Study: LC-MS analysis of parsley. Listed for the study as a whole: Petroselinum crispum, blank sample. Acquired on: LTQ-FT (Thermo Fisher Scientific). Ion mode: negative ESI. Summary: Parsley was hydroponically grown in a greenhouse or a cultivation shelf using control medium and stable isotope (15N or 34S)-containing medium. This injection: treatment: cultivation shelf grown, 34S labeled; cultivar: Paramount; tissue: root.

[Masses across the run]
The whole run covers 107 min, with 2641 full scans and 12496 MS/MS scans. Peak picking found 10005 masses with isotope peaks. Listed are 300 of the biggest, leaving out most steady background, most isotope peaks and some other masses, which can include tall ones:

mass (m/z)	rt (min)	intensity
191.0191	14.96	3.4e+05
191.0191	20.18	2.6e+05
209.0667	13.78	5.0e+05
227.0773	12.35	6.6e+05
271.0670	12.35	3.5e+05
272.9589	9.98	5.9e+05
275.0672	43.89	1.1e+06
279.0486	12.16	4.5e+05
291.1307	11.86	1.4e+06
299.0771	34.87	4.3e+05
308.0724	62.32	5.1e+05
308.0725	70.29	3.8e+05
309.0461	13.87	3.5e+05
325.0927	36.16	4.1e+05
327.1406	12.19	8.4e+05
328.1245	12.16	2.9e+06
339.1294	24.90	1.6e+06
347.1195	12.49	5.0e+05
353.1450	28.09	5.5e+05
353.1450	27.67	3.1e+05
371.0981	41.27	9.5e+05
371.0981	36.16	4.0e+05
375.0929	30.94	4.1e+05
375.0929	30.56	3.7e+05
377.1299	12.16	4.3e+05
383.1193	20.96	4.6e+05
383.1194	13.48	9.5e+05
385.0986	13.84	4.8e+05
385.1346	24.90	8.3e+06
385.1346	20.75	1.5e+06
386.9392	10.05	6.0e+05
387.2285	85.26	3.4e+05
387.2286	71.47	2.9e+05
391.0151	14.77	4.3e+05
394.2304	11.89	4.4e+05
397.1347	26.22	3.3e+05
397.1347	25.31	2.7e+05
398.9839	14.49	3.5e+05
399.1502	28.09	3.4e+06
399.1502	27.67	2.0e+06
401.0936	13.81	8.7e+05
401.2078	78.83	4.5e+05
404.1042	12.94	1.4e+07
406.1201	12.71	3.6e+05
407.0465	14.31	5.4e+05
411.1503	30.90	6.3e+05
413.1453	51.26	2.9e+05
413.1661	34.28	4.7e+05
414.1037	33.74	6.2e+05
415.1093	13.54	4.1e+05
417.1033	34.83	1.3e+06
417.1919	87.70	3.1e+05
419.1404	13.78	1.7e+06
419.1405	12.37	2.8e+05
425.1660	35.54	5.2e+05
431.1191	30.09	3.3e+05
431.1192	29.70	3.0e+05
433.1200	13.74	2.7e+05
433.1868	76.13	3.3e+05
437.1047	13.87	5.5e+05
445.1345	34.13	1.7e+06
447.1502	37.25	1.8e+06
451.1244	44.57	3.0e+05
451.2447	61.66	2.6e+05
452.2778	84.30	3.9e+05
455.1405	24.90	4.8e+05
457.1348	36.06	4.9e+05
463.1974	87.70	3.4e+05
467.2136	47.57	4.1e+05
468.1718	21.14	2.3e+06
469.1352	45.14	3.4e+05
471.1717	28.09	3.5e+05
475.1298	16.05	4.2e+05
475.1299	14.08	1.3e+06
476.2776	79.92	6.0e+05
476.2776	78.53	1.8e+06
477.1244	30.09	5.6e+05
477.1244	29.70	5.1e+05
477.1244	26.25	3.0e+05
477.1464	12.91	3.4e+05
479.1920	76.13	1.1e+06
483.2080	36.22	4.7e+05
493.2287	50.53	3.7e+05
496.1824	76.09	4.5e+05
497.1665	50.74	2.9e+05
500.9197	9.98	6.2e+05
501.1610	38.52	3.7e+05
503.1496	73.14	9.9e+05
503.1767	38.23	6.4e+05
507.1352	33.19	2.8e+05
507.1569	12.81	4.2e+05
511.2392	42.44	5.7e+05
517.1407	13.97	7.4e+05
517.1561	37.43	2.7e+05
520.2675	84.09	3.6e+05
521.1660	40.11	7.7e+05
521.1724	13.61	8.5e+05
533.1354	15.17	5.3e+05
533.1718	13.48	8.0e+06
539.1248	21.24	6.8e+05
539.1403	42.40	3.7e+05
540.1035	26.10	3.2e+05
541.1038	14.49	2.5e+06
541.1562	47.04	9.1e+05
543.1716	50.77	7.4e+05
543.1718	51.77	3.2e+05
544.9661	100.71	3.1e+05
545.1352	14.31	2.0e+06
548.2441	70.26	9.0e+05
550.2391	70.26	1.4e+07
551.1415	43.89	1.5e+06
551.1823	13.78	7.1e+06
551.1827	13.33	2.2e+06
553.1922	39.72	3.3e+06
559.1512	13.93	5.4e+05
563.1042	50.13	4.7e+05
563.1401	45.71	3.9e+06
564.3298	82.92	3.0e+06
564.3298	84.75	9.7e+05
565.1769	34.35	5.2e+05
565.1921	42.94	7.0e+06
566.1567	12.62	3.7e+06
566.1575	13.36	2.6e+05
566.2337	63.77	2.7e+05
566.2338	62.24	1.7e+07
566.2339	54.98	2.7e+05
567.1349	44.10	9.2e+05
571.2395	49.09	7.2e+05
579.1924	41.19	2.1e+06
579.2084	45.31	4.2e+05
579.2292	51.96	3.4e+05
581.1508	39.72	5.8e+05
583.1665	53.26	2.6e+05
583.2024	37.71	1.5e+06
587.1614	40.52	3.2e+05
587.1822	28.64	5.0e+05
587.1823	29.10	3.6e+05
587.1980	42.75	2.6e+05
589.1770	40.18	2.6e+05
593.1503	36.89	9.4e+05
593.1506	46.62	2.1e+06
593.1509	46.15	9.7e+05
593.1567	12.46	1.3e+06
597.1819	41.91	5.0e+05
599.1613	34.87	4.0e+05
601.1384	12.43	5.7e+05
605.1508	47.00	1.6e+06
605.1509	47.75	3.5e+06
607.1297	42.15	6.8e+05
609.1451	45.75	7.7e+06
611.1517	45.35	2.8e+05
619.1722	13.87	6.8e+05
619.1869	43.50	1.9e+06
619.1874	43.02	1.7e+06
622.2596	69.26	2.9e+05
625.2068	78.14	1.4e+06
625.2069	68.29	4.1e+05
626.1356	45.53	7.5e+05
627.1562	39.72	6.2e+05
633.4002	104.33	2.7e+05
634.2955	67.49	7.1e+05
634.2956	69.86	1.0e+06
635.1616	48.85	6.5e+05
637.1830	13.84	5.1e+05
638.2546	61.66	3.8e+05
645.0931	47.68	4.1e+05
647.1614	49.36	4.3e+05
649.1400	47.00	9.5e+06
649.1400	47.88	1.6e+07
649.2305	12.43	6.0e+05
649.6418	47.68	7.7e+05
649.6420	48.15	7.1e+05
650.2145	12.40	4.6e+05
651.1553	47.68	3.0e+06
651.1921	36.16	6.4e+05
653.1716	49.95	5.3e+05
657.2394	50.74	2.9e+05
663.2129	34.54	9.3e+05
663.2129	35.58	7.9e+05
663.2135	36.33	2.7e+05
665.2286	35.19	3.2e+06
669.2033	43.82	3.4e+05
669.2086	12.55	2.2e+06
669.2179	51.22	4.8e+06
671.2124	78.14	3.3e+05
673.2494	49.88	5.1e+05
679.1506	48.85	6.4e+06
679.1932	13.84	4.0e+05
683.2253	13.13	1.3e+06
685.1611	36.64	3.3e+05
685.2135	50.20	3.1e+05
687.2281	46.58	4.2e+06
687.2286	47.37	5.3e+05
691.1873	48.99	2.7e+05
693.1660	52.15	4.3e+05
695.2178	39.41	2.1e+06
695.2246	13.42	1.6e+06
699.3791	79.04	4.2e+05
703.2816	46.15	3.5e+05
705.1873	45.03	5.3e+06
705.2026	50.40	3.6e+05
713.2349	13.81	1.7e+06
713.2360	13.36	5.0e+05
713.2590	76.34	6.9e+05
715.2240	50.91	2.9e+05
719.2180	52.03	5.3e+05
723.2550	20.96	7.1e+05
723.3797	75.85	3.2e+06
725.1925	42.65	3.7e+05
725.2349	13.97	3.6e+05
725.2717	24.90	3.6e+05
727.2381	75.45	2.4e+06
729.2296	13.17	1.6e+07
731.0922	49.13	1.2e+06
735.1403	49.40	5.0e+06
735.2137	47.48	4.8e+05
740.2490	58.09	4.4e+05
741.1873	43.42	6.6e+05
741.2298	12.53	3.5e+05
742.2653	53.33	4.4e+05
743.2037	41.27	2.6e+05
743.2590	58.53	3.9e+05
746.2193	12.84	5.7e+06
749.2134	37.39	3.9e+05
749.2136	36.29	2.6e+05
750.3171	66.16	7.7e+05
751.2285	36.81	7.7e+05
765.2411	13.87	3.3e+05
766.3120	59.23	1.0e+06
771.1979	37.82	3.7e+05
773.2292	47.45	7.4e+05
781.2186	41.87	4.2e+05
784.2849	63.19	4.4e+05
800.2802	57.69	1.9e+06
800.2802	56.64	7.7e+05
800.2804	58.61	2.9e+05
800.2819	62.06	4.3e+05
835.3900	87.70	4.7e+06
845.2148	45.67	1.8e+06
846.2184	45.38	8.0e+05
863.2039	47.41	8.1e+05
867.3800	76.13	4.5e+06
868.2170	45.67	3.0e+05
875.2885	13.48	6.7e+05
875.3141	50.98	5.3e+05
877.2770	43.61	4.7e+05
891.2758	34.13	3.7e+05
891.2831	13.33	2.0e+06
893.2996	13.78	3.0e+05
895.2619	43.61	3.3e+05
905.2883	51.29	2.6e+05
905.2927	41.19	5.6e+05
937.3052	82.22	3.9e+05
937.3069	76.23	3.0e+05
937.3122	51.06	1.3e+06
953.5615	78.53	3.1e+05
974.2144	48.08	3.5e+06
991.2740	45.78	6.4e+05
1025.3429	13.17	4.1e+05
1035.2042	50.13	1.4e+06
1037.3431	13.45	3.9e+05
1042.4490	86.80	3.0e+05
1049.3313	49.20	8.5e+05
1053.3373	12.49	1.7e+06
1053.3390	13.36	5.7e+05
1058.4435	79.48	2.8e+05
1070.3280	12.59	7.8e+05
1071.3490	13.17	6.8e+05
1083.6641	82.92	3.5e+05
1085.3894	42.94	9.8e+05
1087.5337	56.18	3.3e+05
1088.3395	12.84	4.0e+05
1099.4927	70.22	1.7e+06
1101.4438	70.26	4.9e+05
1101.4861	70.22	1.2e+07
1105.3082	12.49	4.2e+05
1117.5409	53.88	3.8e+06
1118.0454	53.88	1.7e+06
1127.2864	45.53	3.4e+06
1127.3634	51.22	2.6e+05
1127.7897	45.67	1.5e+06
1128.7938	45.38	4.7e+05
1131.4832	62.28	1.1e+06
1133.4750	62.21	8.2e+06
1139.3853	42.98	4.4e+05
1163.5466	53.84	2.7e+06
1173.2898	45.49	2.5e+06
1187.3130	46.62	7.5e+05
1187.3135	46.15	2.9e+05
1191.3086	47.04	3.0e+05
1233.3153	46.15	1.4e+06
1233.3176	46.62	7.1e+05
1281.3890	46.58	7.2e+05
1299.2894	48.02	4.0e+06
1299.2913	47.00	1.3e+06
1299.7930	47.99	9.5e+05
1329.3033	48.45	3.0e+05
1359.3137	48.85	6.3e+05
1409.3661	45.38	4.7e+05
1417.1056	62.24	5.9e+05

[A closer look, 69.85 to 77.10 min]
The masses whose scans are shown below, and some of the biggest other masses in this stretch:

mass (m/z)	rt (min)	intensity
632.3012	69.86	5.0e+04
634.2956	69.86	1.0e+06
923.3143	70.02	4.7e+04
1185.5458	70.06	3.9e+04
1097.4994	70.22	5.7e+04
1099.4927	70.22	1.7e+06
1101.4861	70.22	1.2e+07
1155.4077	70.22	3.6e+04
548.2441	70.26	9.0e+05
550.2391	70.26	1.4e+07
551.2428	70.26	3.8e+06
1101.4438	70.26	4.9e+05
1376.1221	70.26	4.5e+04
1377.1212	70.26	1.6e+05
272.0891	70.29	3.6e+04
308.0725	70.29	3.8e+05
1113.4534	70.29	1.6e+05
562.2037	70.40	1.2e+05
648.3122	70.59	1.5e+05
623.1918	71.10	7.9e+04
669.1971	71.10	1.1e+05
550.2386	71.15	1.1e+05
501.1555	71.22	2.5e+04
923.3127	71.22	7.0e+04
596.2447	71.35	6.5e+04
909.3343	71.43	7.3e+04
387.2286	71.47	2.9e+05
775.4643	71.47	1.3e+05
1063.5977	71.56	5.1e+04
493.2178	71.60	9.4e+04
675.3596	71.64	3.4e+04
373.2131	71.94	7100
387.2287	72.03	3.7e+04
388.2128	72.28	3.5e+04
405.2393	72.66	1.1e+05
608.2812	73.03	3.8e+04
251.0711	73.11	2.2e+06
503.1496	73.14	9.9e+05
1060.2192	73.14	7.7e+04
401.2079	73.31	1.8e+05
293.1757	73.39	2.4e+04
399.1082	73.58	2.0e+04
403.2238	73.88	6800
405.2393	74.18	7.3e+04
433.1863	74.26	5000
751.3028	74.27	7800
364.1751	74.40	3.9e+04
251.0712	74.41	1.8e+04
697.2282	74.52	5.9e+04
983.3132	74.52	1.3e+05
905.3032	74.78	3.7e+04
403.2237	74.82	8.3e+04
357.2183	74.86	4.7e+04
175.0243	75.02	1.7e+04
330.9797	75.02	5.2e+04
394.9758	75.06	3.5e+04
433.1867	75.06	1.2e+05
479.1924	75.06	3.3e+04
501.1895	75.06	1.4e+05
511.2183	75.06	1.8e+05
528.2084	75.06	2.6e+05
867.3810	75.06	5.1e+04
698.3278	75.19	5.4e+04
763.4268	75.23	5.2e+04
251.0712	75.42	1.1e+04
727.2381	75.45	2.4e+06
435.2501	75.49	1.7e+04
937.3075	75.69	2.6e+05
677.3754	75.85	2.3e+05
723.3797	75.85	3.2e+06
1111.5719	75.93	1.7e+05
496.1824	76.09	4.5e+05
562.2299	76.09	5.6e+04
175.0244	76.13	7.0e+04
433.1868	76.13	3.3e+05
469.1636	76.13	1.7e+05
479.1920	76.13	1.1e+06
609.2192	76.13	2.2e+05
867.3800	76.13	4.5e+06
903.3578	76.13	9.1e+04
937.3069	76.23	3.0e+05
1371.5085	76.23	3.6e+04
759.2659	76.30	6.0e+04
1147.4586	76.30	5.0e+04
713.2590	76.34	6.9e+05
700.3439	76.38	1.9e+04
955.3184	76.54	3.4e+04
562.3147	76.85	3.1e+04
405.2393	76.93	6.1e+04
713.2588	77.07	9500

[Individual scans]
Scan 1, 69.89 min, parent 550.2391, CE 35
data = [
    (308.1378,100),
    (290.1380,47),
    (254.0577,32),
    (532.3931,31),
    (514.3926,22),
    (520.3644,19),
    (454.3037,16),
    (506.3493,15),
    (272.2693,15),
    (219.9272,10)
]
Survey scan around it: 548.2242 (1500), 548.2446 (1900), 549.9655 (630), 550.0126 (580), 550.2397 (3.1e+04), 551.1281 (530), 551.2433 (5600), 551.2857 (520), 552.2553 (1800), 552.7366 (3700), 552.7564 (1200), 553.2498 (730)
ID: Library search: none. Formula candidates: C20H45N3O8PS2- 0.24.

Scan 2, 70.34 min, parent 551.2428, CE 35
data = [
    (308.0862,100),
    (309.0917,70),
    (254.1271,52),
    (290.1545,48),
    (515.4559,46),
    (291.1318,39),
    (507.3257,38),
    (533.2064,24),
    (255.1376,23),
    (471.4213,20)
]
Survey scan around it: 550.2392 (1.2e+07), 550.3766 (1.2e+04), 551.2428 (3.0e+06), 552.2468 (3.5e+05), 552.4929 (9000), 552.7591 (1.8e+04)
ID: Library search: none. No formula scored well.

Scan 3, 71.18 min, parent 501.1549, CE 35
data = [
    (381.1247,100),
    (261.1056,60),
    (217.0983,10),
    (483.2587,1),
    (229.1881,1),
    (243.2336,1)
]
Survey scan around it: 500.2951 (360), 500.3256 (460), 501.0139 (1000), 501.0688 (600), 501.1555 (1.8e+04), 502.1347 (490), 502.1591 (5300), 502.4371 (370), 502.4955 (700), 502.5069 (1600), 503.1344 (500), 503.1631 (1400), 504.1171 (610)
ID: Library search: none. Formula candidates: C21H29N2O10S- 0.69. The first would be C21H30N2O10S as [M-H]-. Under C21H29N2O10S-: assigned product ions: 261.1056 C14H17N2OS-, 217.0983 C12H13N2O2-.

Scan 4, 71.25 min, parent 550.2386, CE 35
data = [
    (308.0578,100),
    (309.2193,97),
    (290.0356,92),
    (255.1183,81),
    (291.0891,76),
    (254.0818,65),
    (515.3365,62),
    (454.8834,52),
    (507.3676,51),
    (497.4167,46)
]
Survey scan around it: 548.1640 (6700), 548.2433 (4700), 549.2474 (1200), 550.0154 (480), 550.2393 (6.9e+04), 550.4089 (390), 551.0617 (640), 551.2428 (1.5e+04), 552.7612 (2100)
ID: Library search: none. Formula candidates: C19H41N3O13P- 0.36.

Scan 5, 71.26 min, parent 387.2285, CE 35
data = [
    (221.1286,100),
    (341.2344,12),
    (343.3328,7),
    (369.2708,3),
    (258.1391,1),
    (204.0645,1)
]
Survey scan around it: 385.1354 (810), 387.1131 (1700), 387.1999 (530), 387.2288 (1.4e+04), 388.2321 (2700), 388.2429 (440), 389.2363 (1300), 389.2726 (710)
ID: Best ion formula, uncertain: C22H31N2O4-. This scan alone may not settle the call. Confidence 0.84.

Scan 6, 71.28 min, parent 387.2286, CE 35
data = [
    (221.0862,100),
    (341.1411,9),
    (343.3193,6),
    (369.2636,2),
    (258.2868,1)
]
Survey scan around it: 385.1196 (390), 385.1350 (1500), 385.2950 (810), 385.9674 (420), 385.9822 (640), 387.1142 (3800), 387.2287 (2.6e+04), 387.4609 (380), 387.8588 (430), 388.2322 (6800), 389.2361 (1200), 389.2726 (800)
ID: Best ion formula, uncertain: C22H31N2O4-. This scan alone may not settle the call. Some main peaks are unassigned, so the spectrum may be mixed.

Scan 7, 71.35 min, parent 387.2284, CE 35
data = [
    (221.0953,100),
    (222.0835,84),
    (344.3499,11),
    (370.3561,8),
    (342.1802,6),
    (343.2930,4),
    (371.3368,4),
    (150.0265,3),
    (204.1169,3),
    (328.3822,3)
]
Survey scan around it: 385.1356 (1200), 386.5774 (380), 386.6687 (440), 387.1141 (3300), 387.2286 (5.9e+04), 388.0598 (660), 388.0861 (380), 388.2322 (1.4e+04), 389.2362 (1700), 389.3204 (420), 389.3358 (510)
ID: Best ion formula, uncertain: C22H31N2O4-. This scan alone may not settle the call.

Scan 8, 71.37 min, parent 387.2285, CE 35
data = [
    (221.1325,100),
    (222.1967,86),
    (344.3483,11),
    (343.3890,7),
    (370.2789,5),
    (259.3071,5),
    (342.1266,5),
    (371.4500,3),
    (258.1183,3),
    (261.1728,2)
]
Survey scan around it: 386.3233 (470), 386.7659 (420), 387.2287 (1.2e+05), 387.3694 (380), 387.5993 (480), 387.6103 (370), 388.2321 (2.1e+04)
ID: Best ion formula, uncertain: C22H31N2O4-. This scan alone may not settle the call.

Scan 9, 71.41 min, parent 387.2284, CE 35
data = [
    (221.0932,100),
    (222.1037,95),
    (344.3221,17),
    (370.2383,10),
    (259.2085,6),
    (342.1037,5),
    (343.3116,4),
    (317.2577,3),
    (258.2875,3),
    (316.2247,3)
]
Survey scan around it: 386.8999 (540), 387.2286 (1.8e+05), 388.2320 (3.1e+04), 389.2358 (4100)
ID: Best ion formula, uncertain: C22H31N2O4-. This scan alone may not settle the call.

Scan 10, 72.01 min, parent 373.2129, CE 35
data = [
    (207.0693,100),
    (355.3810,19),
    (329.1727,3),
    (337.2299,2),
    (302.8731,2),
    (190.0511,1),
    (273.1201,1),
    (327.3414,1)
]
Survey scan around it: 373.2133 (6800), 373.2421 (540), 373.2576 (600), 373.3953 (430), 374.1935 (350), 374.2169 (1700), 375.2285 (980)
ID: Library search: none. Formula candidates: C21H29N2O4- 0.22.

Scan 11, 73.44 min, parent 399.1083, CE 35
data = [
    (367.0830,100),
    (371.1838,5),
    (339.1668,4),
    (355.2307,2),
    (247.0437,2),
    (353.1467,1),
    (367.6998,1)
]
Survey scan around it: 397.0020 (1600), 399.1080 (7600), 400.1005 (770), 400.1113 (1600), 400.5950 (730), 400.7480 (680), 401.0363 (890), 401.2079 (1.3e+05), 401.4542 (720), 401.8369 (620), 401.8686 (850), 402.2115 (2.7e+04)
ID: Best ion formula, uncertain: C21H19O8-. This scan alone may not settle the call. Confidence 0.71.

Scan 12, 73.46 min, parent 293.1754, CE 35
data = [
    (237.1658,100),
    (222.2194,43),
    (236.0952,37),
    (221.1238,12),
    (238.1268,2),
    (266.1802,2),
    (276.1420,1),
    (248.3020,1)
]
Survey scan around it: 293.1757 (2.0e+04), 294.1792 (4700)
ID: The ion is C17H25O4-. This scan alone may not settle the call. Some main peaks are unassigned, so the spectrum may be mixed.

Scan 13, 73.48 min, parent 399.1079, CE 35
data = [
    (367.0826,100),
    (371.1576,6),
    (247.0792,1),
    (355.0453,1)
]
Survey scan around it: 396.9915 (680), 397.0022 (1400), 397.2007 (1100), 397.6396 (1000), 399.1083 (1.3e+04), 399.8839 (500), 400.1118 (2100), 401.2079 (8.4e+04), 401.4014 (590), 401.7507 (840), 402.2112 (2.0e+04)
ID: Best ion formula, uncertain: C21H19O8-. Confidence 0.72.

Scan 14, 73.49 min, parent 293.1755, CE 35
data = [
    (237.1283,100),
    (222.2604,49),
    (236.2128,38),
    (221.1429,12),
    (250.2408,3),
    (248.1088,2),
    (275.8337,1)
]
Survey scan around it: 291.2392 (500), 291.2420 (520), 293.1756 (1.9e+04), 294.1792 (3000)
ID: The ion is C17H25O4-.

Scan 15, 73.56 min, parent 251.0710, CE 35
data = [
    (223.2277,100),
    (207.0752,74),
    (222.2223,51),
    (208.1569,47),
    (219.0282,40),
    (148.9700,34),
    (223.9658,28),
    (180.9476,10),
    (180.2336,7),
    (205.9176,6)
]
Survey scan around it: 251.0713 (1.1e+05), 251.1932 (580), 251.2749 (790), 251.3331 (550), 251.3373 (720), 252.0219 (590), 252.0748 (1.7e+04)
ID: Best ion formula, uncertain: C16H11O3-. This scan alone may not settle the call.

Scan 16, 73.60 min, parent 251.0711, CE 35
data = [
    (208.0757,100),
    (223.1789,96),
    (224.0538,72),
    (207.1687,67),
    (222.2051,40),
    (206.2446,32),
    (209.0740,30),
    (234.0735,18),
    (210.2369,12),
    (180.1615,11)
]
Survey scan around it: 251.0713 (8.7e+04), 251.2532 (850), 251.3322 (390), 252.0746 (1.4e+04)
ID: Best ion formula, uncertain: C16H11O3-. This scan alone may not settle the call.

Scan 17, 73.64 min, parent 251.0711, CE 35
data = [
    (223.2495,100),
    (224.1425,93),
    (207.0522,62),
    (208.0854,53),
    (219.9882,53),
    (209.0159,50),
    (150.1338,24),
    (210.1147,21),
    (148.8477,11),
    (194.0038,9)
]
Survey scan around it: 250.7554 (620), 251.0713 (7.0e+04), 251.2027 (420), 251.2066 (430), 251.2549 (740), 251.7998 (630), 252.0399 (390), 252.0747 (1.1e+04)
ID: Best ion formula, uncertain: C16H11O3-. This scan alone may not settle the call. Some main peaks are unassigned, so the spectrum may be mixed.

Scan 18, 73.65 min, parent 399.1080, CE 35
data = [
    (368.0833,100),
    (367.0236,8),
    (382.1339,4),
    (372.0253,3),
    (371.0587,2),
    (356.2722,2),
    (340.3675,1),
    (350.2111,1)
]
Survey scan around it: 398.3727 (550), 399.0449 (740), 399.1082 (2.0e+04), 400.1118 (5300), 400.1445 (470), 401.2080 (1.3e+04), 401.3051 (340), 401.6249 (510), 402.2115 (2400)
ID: Best ion formula, uncertain: C21H19O8-. This scan alone may not settle the call. Some main peaks are unassigned, so the spectrum may be mixed.

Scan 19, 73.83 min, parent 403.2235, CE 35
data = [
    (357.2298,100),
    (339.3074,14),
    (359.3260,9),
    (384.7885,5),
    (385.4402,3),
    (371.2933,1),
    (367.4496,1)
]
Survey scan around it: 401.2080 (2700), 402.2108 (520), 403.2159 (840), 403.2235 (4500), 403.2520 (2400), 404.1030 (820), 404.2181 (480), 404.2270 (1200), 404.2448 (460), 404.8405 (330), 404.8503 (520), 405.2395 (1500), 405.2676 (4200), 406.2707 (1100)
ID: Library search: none. Formula candidates: C22H31N2O5- 0.25.

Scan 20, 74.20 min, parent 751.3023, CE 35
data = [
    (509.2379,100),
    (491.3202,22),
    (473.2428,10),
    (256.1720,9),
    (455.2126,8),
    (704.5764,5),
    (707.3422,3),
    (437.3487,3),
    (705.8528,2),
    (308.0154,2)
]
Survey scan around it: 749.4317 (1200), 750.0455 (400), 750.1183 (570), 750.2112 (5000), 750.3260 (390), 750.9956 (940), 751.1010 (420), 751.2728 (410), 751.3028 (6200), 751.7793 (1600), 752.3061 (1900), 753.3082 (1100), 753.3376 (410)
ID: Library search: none. Formula candidates: C27H52N4O18P- 0.51.

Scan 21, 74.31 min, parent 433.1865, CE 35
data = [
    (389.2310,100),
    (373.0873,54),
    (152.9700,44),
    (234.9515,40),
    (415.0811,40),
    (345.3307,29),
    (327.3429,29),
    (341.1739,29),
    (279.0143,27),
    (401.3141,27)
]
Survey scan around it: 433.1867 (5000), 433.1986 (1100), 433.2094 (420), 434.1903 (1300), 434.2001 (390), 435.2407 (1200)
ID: Best ion formula, uncertain: C23H29O8-. Some main peaks are unassigned, so the spectrum may be mixed.

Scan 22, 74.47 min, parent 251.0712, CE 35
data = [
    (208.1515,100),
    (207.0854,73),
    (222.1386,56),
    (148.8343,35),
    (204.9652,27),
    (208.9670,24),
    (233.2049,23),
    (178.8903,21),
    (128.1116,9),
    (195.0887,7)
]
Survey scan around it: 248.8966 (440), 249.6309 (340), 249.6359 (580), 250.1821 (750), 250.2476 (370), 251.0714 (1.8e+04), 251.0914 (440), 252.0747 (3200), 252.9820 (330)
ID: Best ion formula, uncertain: C16H11O3-. This scan alone may not settle the call.

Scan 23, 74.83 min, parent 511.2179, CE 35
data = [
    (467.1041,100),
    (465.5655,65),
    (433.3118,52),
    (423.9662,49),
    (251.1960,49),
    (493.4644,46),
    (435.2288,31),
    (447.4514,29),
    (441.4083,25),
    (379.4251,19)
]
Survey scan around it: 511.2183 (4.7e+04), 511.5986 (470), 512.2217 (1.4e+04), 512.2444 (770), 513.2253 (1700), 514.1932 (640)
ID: Best ion formula, uncertain: C25H35O11-. Some main peaks are unassigned, so the spectrum may be mixed.

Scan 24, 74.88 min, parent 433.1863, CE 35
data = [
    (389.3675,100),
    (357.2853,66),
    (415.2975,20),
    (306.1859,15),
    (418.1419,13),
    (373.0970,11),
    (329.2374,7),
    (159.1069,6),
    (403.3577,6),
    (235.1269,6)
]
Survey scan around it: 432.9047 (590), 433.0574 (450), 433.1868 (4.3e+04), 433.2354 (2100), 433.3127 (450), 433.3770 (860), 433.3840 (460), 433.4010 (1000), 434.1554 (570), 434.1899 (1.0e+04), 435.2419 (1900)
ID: Best ion formula, uncertain: C23H29O8-. Some main peaks are unassigned, so the spectrum may be mixed.

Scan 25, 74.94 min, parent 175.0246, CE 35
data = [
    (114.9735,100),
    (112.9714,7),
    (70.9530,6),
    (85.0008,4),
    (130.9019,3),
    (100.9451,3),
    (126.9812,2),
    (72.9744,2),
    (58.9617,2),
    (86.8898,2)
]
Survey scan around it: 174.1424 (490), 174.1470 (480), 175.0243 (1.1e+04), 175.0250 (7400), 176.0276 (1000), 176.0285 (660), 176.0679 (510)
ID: Best ion formula, uncertain: C6H7O6-. This scan alone may not settle the call. Some main peaks are unassigned, so the spectrum may be mixed.

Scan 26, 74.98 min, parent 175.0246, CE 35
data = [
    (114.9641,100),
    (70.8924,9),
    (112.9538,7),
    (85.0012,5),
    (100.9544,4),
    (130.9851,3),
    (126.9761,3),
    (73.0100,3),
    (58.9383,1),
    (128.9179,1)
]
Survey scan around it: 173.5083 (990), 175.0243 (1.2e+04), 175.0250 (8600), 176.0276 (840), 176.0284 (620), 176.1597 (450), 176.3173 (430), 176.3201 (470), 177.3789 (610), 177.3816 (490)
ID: Best ion formula, uncertain: C6H7O6-. This scan alone may not settle the call. Some main peaks are unassigned, so the spectrum may be mixed.

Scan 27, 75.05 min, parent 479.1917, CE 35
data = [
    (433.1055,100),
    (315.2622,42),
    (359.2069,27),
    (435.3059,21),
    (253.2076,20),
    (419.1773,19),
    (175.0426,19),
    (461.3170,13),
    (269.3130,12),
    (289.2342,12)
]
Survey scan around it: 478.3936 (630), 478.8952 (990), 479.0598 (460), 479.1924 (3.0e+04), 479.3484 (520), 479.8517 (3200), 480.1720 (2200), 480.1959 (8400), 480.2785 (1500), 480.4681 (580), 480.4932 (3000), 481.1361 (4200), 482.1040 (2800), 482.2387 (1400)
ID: Comes out with scan 24, and the two masses fit one molecule, C23H30O8, as [M-H]- there and [M+HCOO]- here. That would make the ion C24H31O10-.

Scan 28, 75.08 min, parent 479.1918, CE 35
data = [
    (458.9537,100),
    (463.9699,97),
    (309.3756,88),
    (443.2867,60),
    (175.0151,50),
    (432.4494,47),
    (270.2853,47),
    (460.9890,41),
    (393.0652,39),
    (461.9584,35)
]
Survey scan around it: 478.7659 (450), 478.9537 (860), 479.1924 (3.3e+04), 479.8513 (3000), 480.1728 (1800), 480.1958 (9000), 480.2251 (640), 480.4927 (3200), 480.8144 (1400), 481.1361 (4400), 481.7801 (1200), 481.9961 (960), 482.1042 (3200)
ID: This mass peaks at the same time as that of scan 24, and the two masses fit one molecule, C23H30O8, as [M-H]- there and [M+HCOO]- here. So this ion is probably C24H31O10-.

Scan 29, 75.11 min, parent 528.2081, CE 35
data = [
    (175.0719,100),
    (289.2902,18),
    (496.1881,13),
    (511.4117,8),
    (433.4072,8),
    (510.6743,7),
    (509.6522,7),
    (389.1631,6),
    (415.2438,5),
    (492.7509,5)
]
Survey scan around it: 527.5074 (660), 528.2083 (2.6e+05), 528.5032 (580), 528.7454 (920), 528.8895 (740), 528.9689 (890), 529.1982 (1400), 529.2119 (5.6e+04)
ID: This mass peaks at the same time as that of scan 23, and the two masses fit one molecule, C24H34O9, as [M+HCOO]- there and [M+NO3]- here. Going by this scan only: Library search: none. Formula candidates: C20H40N3O7P2S- 0.22.

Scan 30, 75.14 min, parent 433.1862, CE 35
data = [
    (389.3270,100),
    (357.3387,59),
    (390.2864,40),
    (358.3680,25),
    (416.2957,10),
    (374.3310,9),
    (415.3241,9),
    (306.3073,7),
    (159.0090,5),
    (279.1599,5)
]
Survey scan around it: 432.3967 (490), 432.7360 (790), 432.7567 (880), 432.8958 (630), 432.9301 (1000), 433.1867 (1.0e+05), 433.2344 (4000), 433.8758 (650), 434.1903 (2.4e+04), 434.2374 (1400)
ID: Best ion formula, uncertain: C23H29O8-. Some main peaks are unassigned, so the spectrum may be mixed.

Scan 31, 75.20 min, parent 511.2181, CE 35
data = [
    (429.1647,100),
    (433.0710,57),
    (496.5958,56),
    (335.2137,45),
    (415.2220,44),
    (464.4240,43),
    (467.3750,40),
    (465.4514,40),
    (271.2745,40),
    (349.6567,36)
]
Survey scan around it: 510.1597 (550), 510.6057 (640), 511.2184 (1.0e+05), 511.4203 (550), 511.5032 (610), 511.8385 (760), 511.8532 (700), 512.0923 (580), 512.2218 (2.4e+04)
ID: Best ion formula, uncertain: C25H35O11-. Some main peaks are unassigned, so the spectrum may be mixed.

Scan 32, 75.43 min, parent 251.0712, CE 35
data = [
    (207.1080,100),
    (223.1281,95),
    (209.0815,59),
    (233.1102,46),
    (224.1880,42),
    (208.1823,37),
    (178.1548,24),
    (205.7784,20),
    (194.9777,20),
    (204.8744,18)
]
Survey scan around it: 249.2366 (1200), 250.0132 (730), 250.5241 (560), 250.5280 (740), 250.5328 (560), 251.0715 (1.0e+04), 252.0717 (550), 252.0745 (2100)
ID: Best ion formula, uncertain: C16H11O3-. This scan alone may not settle the call.

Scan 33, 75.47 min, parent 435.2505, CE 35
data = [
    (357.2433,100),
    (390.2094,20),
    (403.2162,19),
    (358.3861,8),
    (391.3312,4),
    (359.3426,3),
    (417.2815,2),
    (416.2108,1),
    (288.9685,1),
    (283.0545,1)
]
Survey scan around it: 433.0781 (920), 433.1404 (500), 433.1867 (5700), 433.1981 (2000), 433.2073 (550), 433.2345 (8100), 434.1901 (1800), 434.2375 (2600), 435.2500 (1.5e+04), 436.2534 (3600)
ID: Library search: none. Formula candidates: C23H35N2O6- 0.20.

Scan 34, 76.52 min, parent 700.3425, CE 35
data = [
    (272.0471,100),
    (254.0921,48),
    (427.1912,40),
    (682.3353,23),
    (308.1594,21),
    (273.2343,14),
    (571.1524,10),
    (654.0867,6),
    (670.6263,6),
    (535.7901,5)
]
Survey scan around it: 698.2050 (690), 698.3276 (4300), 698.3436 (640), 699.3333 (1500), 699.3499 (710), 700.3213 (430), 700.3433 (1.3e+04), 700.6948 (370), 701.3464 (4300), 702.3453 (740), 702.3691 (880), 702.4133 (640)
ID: Level 4: C35H46F3N7O5 | [M-H]-.

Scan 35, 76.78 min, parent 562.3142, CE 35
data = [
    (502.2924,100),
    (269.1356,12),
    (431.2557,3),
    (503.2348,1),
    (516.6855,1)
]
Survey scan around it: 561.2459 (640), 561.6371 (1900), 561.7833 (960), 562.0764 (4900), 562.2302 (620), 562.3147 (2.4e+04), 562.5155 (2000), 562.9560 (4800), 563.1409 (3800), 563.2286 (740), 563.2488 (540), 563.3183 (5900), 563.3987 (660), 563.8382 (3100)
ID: Best ion formula, uncertain: C27H49NO9P-. Another ion of the same compound would help confirm this. Confidence 0.50.

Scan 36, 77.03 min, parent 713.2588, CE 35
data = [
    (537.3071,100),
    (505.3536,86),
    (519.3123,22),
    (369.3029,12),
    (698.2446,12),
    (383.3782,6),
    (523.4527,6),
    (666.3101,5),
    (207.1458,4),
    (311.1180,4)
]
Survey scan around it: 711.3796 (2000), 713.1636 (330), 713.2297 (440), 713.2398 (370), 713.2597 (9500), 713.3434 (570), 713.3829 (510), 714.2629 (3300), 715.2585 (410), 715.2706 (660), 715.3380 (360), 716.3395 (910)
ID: The ion is C40H41O12-. This scan alone may not settle the call. Some main peaks are unassigned, so the spectrum may be mixed.

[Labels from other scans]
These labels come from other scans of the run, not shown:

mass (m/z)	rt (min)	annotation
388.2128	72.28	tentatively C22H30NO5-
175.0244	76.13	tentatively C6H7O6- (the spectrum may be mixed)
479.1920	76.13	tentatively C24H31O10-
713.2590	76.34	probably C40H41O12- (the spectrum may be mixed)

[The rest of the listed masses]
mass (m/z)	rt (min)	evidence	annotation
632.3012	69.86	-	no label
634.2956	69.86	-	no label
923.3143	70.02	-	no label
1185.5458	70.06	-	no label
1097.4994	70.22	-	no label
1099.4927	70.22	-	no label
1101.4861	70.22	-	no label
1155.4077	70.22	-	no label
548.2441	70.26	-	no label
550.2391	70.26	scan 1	no label
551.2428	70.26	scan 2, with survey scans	probably an isotope peak of 550.2391
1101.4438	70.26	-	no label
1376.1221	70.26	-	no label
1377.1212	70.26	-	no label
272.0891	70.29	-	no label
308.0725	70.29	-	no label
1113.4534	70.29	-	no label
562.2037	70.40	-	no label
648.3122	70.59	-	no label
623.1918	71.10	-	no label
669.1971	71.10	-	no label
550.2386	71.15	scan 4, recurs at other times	no label (perhaps background, or a peak's tail)
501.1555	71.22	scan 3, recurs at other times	no label (perhaps background, or a peak's tail)
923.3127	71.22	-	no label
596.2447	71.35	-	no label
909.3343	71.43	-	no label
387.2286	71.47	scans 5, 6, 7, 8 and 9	tentatively C22H31N2O4-
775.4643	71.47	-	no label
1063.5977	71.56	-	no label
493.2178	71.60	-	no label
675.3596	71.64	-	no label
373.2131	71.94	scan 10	no label
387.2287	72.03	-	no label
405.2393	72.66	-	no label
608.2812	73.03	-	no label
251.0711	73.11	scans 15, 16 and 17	tentatively C16H11O3-
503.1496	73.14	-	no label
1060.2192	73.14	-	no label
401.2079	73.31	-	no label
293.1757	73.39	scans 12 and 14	probably C17H25O4- (the spectrum may be mixed)
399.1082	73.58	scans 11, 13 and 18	tentatively C21H19O8-
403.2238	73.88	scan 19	no label
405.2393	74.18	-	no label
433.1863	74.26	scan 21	tentatively C23H29O8- (the spectrum may be mixed)
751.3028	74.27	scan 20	no label
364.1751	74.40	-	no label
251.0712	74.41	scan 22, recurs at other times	tentatively C16H11O3- (perhaps background, or a peak's tail)
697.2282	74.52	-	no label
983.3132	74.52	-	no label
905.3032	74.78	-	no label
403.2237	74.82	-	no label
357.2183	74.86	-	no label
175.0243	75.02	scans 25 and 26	tentatively C6H7O6- (the spectrum may be mixed)
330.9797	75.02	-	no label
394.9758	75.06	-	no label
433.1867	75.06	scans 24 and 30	tentatively C23H29O8- (the spectrum may be mixed), which with 479.1924 and 867.3810 fits [M-H]- of C23H30O8
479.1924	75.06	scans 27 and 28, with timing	probably [M+HCOO]- of the molecule that gives 433.1867 (tentatively C23H30O8)
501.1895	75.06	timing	probably [M+Cl]- of the molecule that gives 511.2183 (tentatively C24H34O9)
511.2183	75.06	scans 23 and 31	tentatively C25H35O11- (the spectrum may be mixed), which with 501.1895 and 528.2084 fits [M+HCOO]- of C24H34O9
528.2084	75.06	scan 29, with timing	probably [M+NO3]- of the molecule that gives 511.2183 (tentatively C24H34O9)
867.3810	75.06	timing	probably [2M-H]- of the molecule that gives 433.1867 (tentatively C23H30O8)
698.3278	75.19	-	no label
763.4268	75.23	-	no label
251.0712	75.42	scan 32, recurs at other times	tentatively C16H11O3- (perhaps background, or a peak's tail)
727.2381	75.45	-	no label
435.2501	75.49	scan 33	no label
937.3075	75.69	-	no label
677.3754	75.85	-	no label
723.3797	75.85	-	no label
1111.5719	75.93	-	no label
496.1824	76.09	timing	probably [M+NO3]- of the molecule that gives 479.1920 (tentatively C23H30O8)
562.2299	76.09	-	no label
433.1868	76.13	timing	probably [M-H]- of the molecule that gives 479.1920 (tentatively C23H30O8)
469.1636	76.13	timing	probably [M+Cl]- of the molecule that gives 479.1920 (tentatively C23H30O8)
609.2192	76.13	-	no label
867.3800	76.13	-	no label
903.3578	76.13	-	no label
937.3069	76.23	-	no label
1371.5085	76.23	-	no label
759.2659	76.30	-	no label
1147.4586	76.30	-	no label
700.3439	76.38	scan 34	probably C35H46F3N7O5 [M-H]-
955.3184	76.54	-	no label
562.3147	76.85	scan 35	tentatively C27H49NO9P-
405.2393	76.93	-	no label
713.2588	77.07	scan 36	probably C40H41O12- (the spectrum may be mixed)

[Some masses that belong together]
- At 75.06 min, 3 masses probably come from one molecule, C24H34O9: 511.2183 [M+HCOO]-, 501.1895 [M+Cl]- and 528.2084 [M+NO3]-.
- At 75.06 min, 3 masses probably come from one molecule, C23H30O8: 433.1867 [M-H]-, 479.1924 [M+HCOO]- and 867.3810 [2M-H]-.
- At 76.13 min, 4 masses probably come from one molecule, C23H30O8: 479.1920 [M+HCOO]-, 433.1868 [M-H]-, 469.1636 [M+Cl]- and 496.1824 [M+NO3]-.